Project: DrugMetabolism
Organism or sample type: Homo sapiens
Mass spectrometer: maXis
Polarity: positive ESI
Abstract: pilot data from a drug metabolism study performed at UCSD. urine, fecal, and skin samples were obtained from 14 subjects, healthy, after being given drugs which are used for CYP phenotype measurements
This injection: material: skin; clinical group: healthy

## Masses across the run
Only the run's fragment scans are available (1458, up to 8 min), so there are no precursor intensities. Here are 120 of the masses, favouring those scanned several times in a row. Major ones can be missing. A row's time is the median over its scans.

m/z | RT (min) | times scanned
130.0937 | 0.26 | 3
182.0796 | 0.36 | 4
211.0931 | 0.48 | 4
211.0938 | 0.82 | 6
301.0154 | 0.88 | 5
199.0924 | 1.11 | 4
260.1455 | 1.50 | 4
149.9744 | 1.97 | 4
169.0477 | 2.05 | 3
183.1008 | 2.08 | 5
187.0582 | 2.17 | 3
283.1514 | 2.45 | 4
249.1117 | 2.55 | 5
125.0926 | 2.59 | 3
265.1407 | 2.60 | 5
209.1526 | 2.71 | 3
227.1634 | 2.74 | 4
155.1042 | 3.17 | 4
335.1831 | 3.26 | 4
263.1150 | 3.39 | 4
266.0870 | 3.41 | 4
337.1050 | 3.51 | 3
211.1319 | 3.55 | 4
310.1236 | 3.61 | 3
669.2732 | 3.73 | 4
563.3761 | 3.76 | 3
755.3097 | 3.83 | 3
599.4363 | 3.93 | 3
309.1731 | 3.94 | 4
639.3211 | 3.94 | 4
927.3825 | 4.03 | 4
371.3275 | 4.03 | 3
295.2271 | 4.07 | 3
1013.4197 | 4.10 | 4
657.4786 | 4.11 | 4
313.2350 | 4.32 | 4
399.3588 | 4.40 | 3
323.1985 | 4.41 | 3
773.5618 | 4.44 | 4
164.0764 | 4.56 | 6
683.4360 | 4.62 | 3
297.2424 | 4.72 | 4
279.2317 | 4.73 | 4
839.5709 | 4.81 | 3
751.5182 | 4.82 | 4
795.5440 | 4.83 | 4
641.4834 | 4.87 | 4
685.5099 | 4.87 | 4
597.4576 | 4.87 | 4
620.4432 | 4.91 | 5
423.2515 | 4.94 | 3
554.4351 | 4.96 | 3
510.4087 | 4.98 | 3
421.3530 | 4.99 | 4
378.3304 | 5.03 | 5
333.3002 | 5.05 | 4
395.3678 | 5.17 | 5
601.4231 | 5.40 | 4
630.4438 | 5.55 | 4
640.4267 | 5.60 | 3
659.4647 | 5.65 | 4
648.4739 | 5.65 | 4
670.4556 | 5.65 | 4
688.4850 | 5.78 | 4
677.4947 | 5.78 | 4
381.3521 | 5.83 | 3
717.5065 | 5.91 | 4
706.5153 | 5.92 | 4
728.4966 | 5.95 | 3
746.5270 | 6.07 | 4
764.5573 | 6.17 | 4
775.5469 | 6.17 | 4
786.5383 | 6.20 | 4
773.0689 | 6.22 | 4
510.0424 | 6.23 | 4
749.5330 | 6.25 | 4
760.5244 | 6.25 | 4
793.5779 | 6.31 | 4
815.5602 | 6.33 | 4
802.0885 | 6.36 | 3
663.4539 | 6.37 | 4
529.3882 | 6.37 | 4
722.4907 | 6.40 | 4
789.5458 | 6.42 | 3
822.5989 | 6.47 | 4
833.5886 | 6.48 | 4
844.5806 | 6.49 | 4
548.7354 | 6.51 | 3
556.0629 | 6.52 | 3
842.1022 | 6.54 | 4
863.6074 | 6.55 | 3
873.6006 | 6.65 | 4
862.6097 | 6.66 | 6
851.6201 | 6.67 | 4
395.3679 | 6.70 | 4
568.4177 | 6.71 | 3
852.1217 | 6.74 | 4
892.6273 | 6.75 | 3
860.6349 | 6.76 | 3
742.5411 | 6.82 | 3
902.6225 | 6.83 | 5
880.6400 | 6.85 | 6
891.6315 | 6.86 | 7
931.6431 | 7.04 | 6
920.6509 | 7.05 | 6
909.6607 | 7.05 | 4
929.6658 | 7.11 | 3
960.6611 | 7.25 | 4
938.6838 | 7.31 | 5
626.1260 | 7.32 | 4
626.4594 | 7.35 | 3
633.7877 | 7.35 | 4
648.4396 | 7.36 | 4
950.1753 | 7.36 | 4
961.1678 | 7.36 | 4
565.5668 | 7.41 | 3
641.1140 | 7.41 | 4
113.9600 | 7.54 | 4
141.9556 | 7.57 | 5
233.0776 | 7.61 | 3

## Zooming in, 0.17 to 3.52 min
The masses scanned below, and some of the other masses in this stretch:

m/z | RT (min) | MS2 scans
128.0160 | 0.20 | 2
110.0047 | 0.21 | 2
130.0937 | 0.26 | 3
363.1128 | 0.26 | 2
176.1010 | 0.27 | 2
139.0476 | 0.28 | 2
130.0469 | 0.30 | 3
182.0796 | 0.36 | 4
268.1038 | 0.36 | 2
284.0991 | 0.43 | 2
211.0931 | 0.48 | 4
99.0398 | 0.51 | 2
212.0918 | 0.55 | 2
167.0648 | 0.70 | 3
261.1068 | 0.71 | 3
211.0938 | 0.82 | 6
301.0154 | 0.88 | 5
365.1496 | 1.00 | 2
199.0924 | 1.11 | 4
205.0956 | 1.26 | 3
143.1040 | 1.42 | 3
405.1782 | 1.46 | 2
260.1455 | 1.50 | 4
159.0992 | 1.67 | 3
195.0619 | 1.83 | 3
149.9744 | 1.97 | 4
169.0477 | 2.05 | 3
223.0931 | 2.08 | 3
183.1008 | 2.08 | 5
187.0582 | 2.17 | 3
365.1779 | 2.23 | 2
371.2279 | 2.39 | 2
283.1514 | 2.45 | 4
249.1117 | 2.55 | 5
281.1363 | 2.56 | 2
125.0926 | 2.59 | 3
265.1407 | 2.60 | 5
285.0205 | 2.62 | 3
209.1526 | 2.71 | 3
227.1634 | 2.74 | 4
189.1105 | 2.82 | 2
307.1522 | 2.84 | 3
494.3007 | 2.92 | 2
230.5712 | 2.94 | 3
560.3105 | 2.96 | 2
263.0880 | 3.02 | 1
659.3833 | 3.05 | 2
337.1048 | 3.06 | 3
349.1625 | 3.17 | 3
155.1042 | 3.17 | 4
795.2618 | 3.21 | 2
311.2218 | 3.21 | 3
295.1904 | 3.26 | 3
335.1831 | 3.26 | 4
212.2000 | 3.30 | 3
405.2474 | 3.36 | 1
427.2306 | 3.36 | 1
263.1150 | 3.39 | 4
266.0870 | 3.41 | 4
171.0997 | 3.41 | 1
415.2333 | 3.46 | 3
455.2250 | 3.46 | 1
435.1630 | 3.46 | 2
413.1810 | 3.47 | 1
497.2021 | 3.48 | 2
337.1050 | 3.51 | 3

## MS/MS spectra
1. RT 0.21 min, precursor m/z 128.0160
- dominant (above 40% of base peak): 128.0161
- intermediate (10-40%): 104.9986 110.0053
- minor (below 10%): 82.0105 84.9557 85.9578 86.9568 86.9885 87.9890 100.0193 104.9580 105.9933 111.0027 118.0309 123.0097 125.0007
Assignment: Tentatively Pyrithione, On1ccccc1=S (C5H5NOS, [M+H]+).

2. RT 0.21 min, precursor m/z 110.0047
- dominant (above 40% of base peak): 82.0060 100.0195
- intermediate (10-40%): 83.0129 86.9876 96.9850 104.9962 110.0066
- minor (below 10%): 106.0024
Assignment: Elutes with scan 1, and together they fit one molecule, C5H5NOS, as [M+H]+ there and [M+H-H2O]+ here. That would make the ion C5H4NS+.

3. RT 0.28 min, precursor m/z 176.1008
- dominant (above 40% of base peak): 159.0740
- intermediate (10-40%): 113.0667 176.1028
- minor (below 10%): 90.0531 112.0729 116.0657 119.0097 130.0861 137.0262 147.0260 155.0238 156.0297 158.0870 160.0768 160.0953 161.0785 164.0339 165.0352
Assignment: Likely Citrulline, NC(=O)NCCCC(N)C(=O)O (C6H13N3O3, [M+H]+). Likely class: Carboxylic acids and derivatives. This scan alone may not settle the call.
Candidates for C6H13N3O3 [M+H]+, with the chance of each: Citrulline, NC(=O)NCCCC(N)C(=O)O: 0.82; not listed: 0.18
Assigned peaks: 176.1028: C6H14N3O3+ (precursor); 159.0740: C6H11N2O3+ (loss of NH3)

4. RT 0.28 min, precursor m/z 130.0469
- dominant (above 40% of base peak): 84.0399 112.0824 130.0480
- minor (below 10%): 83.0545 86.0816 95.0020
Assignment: Ion formula C3H9NNaO3+; adduct and structure open. This scan alone may not settle the call.

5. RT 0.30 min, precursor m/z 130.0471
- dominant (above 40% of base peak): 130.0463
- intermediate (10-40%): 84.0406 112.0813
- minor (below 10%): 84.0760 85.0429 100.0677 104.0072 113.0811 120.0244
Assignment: Ion formula C3H9NNaO3+; adduct and structure open. This scan alone may not settle the call.

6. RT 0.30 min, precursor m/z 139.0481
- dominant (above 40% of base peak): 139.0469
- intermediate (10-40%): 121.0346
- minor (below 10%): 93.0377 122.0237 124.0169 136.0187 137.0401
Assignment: Ion formula C4H8N2NaO2+; adduct and structure open. This scan alone may not settle the call.

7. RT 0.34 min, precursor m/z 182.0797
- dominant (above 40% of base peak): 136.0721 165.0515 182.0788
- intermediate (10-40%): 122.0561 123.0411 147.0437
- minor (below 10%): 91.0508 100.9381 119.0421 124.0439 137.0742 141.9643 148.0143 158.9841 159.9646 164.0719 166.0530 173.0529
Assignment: Ion formula C9H12NO3+; adduct and structure open. This scan alone may not settle the call.

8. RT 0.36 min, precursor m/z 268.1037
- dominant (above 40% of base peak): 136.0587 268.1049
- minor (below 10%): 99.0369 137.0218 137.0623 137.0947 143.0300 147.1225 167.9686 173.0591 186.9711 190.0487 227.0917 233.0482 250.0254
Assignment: C10H14N5O4+; most likely C10H13N5O4 as [M+H]+. No structure assigned. Likely class: Purine nucleosides.
Candidates for C10H13N5O4 [M+H]+, with the chance of each: Adenosine, Nc1ncnc2c1ncn2C1OC(CO)C(O)C1O: 0.23; 2-(6-aminopurin-9-yl)-5-methoxyoxolane-3,4-diol, COC1OC(n2cnc3c(N)ncnc32)C(O)C1O: 0.07; not listed: 0.70

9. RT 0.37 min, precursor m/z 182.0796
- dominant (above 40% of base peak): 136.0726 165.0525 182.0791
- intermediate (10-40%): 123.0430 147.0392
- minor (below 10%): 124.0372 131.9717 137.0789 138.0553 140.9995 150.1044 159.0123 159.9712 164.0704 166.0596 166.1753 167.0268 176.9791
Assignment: Ion formula C9H12NO3+; adduct and structure open. Likely class: Carboxylic acids and derivatives. This scan alone may not settle the call.
Assigned peaks: 182.0791: C9H12NO3+ (precursor); 165.0525: C9H9O3+ (loss of NH3); 164.0704: C9H10NO2+ (loss of H2O); 124.0372: C6H6NO2+ (loss of C3H6O); 123.0430: C7H7O2+ (loss of C2H5NO)

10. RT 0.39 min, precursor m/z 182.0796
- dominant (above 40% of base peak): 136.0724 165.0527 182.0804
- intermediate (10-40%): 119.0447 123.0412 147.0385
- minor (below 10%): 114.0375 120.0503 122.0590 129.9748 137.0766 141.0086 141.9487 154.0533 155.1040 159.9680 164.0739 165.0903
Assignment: Ion formula C9H12NO3+; adduct and structure open. This scan alone may not settle the call.

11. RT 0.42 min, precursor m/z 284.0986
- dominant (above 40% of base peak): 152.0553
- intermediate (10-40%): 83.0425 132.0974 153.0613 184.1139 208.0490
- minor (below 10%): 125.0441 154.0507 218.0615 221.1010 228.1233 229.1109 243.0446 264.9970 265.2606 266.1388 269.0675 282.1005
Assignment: Best ion formula, uncertain: C10H14N5O5+.
Candidates for C10H13N5O5 [M+H]+, with the chance of each: Guanosine, Nc1nc2c(ncn2C2OC(CO)C(O)C2O)c(=O)[nH]1: 0.07; Nc1cc2nn(C3OC(CO)C(O)C3O)nc2c(=O)[nH]1: 0.04; not listed: 0.89
Assigned peaks: 154.0507: C7H8NO3+; 152.0553: C5H6N5O+

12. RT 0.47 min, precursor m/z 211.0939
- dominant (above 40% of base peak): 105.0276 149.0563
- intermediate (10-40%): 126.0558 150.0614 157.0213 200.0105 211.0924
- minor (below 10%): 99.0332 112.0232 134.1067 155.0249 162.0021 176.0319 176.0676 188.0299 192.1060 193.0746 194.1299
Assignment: Ion formula C11H15O4+; adduct and structure open. This scan alone may not settle the call. Much of the strong signal is not assigned to this ion.

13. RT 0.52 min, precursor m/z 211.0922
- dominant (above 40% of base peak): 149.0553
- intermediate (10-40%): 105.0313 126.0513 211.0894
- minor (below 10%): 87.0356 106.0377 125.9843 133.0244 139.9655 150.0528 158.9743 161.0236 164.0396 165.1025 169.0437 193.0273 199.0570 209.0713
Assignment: Best ion formula, uncertain: C9H16NaO4+. This scan alone may not settle the call.
Assigned peaks: 149.0553: C7H10NaO2+ (loss of C2H6O2); 105.0313: C5H6NaO+

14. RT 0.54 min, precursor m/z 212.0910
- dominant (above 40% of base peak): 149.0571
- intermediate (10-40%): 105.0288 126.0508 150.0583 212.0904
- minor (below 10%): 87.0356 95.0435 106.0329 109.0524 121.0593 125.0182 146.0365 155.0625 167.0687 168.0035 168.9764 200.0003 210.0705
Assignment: C10H14NO4+; most likely C10H10O4 as [M+NH4]+. No structure assigned. Much of the strong signal is not assigned to this ion.

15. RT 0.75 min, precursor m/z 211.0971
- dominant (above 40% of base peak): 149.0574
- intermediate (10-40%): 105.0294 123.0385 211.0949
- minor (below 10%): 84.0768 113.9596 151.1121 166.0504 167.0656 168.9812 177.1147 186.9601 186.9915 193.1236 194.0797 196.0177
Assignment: Likely 2-(2-Hydroxyethoxy)ethyl benzoate, O=C(OCCOCCO)c1ccccc1 (C11H14O4, [M+H]+). Likely class: Benzene and substituted derivatives. This scan alone may not settle the call.
Candidates for C11H14O4 [M+H]+, with the chance of each: 2-(2-Hydroxyethoxy)ethyl benzoate, O=C(OCCOCCO)c1ccccc1: 0.71; not listed: 0.29
Assigned peaks: 211.0949: C11H15O4+ (precursor); 149.0574: C9H9O2+ (*CCOC(=O)c1ccccc1)

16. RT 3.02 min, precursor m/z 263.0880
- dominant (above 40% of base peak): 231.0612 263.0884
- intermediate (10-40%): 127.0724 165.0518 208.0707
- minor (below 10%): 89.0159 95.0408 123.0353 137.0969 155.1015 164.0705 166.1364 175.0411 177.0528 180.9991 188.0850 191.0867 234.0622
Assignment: Neutral losses: CH4O to 231.0612. Fragments with one fitting formula: 137.0969 C9H13O+.

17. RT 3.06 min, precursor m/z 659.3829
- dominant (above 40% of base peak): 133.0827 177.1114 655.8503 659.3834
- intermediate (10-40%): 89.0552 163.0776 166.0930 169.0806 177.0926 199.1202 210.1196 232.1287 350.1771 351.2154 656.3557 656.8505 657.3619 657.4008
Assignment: No confident match or formula.

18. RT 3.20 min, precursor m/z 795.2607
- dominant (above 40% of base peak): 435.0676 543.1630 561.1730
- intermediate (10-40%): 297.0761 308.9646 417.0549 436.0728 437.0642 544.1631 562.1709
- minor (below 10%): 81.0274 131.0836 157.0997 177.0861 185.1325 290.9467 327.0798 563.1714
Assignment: Best ion formula, uncertain: C42H44NaO14+. Another ion of the same compound would help confirm this.
Assigned peaks: 185.1325: C14H17+; 177.0861: C9H14NaO2+

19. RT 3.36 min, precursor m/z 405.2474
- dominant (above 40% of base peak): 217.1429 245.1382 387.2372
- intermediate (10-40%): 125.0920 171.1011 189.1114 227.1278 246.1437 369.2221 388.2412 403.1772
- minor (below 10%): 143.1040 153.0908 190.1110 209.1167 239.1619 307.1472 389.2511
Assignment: Best ion formula, uncertain: C20H37O8+.
Assigned peaks: 387.2372: C20H35O7+ (loss of H2O); 369.2221: C20H33O6+ (loss of 2 H2O); 245.1382: C12H21O5+; 239.1619: C14H23O3+; 227.1278: C12H19O4+; 217.1429: C11H21O4+; 209.1167: C12H17O3+; 189.1114: C9H17O4+; 171.1011: C9H15O3+; 153.0908: C9H13O2+

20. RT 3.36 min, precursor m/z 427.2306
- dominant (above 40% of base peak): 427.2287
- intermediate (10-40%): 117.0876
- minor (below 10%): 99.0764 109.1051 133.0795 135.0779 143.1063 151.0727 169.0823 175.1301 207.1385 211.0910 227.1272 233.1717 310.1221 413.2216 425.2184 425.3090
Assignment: Ion formula C20H36NaO8+; adduct and structure open. Another ion of the same compound would help confirm this.

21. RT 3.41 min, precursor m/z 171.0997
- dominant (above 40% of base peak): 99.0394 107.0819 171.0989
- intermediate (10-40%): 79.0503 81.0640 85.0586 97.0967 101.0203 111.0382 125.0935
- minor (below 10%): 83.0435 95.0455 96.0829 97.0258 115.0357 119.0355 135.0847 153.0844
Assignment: Ion formula C9H15O3+; adduct and structure open. This scan alone may not settle the call. Much of the strong signal is not assigned to this ion.

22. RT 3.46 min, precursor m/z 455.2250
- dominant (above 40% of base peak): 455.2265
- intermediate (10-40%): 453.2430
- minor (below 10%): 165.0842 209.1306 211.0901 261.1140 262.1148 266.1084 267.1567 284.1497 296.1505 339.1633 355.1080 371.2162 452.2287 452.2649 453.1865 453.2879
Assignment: Best ion formula, uncertain: C21H36NaO9+. Another ion of the same compound would help confirm this.

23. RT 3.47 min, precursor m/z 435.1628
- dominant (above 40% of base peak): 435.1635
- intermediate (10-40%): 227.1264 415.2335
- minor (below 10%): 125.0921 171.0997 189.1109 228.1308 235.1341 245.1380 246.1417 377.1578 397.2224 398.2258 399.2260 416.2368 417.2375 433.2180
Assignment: Best ion formula, uncertain: C20H28NaO9+. This scan alone may not settle the call.
Assigned peaks: 435.1635: C20H28NaO9+ (precursor); 245.1380: C12H21O5+; 235.1341: C14H19O3+; 189.1109: C9H17O4+; 125.0921: C6H14NaO+

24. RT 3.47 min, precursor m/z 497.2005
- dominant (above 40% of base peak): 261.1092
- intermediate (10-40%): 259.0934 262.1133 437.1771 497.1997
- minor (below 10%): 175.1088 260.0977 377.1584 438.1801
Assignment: Best ion formula, uncertain: C22H34NaO11+. This scan alone may not settle the call.
Assigned peaks: 497.1997: C22H34NaO11+ (precursor); 437.1771: C20H30NaO9+ (loss of C2H4O2)

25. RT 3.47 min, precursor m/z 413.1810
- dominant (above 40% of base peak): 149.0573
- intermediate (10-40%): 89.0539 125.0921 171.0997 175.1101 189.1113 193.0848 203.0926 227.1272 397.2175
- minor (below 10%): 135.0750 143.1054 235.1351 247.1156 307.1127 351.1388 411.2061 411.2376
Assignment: Best ion formula, uncertain: C20H29O9+. This scan alone may not settle the call. Much of the strong signal is not assigned to this ion.

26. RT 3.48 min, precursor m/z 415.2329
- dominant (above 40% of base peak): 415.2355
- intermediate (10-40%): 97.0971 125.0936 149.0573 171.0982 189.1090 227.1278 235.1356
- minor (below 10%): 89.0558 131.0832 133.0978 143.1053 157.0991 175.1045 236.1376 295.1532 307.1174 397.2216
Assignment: Ion formula C21H35O8+; adduct and structure open. Another ion of the same compound would help confirm this.

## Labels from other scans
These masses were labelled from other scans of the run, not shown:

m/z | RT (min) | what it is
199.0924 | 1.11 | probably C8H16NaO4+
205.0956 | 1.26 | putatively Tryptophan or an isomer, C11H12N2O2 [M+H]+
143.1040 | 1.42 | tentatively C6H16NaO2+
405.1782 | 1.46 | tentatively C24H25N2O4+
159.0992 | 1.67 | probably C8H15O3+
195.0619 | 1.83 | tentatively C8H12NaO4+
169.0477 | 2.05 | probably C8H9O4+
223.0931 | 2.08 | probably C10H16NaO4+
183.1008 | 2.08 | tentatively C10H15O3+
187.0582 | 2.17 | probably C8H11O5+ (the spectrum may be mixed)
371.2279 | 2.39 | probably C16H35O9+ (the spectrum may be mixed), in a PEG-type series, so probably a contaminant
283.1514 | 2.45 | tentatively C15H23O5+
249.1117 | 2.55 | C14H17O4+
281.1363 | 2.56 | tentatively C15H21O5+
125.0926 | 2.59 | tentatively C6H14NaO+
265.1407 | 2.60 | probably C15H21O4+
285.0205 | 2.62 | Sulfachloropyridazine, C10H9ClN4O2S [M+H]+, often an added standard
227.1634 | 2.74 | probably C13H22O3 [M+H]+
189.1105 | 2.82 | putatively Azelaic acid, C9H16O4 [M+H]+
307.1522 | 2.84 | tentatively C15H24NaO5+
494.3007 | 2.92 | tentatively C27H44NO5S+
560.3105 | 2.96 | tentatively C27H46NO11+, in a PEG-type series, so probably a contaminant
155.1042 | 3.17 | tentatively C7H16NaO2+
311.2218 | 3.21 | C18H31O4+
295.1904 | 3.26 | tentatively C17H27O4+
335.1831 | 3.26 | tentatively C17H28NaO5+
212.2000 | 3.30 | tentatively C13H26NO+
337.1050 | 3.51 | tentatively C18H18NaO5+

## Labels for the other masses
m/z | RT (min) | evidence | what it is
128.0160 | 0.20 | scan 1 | tentatively Pyrithione, C5H5NOS [M+H]+
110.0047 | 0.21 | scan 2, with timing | probably [M+H-H2O]+ of the molecule that gives 128.0160 (tentatively Pyrithione)
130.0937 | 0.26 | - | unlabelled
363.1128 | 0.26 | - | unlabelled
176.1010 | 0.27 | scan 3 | likely Citrulline, C6H13N3O3 [M+H]+
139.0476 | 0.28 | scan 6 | probably C4H8N2NaO2+
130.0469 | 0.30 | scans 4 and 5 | probably C3H9NNaO3+
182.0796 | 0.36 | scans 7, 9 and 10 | probably C9H12NO3+
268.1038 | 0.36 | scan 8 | probably C10H13N5O4 [M+H]+
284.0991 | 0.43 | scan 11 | tentatively C10H14N5O5+
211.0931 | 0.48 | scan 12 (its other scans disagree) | probably C11H15O4+ (the spectrum may be mixed)
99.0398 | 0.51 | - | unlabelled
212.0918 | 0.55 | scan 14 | probably C10H10O4 [M+NH4]+ (the spectrum may be mixed)
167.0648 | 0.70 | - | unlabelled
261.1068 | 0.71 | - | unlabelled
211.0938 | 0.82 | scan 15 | likely 2-(2-Hydroxyethoxy)ethyl benzoate, C11H14O4 [M+H]+, usually a lab contaminant
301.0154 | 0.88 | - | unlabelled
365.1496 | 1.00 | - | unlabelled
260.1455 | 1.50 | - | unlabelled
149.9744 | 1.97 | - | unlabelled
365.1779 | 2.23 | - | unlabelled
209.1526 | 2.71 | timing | probably [M+H-H2O]+ of the molecule that gives 227.1634 (C13H22O3)
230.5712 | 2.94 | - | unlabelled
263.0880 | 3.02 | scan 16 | unlabelled
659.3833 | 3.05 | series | probably an ethoxylated polymer, in a series with steps of C2H4O
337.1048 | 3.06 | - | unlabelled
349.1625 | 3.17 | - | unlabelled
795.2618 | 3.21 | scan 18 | tentatively C42H44NaO14+
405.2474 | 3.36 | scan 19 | tentatively C20H37O8+
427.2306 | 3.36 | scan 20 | probably C20H36NaO8+
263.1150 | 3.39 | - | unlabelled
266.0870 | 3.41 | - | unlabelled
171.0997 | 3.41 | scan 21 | probably C9H15O3+ (the spectrum may be mixed)
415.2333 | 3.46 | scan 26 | probably C21H35O8+
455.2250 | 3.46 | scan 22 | tentatively C21H36NaO9+
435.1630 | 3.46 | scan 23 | tentatively C20H28NaO9+
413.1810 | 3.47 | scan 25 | tentatively C20H29O9+ (the spectrum may be mixed)
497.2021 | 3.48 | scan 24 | tentatively C22H34NaO11+

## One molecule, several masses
- At 0.20 min, 2 masses probably come from one molecule, tentatively Pyrithione (C5H5NOS): 128.0160 [M+H]+ and 110.0047 [M+H-H2O]+.
- At 2.74 min, 2 masses probably come from one molecule, C13H22O3: 227.1634 [M+H]+ and 209.1526 [M+H-H2O]+.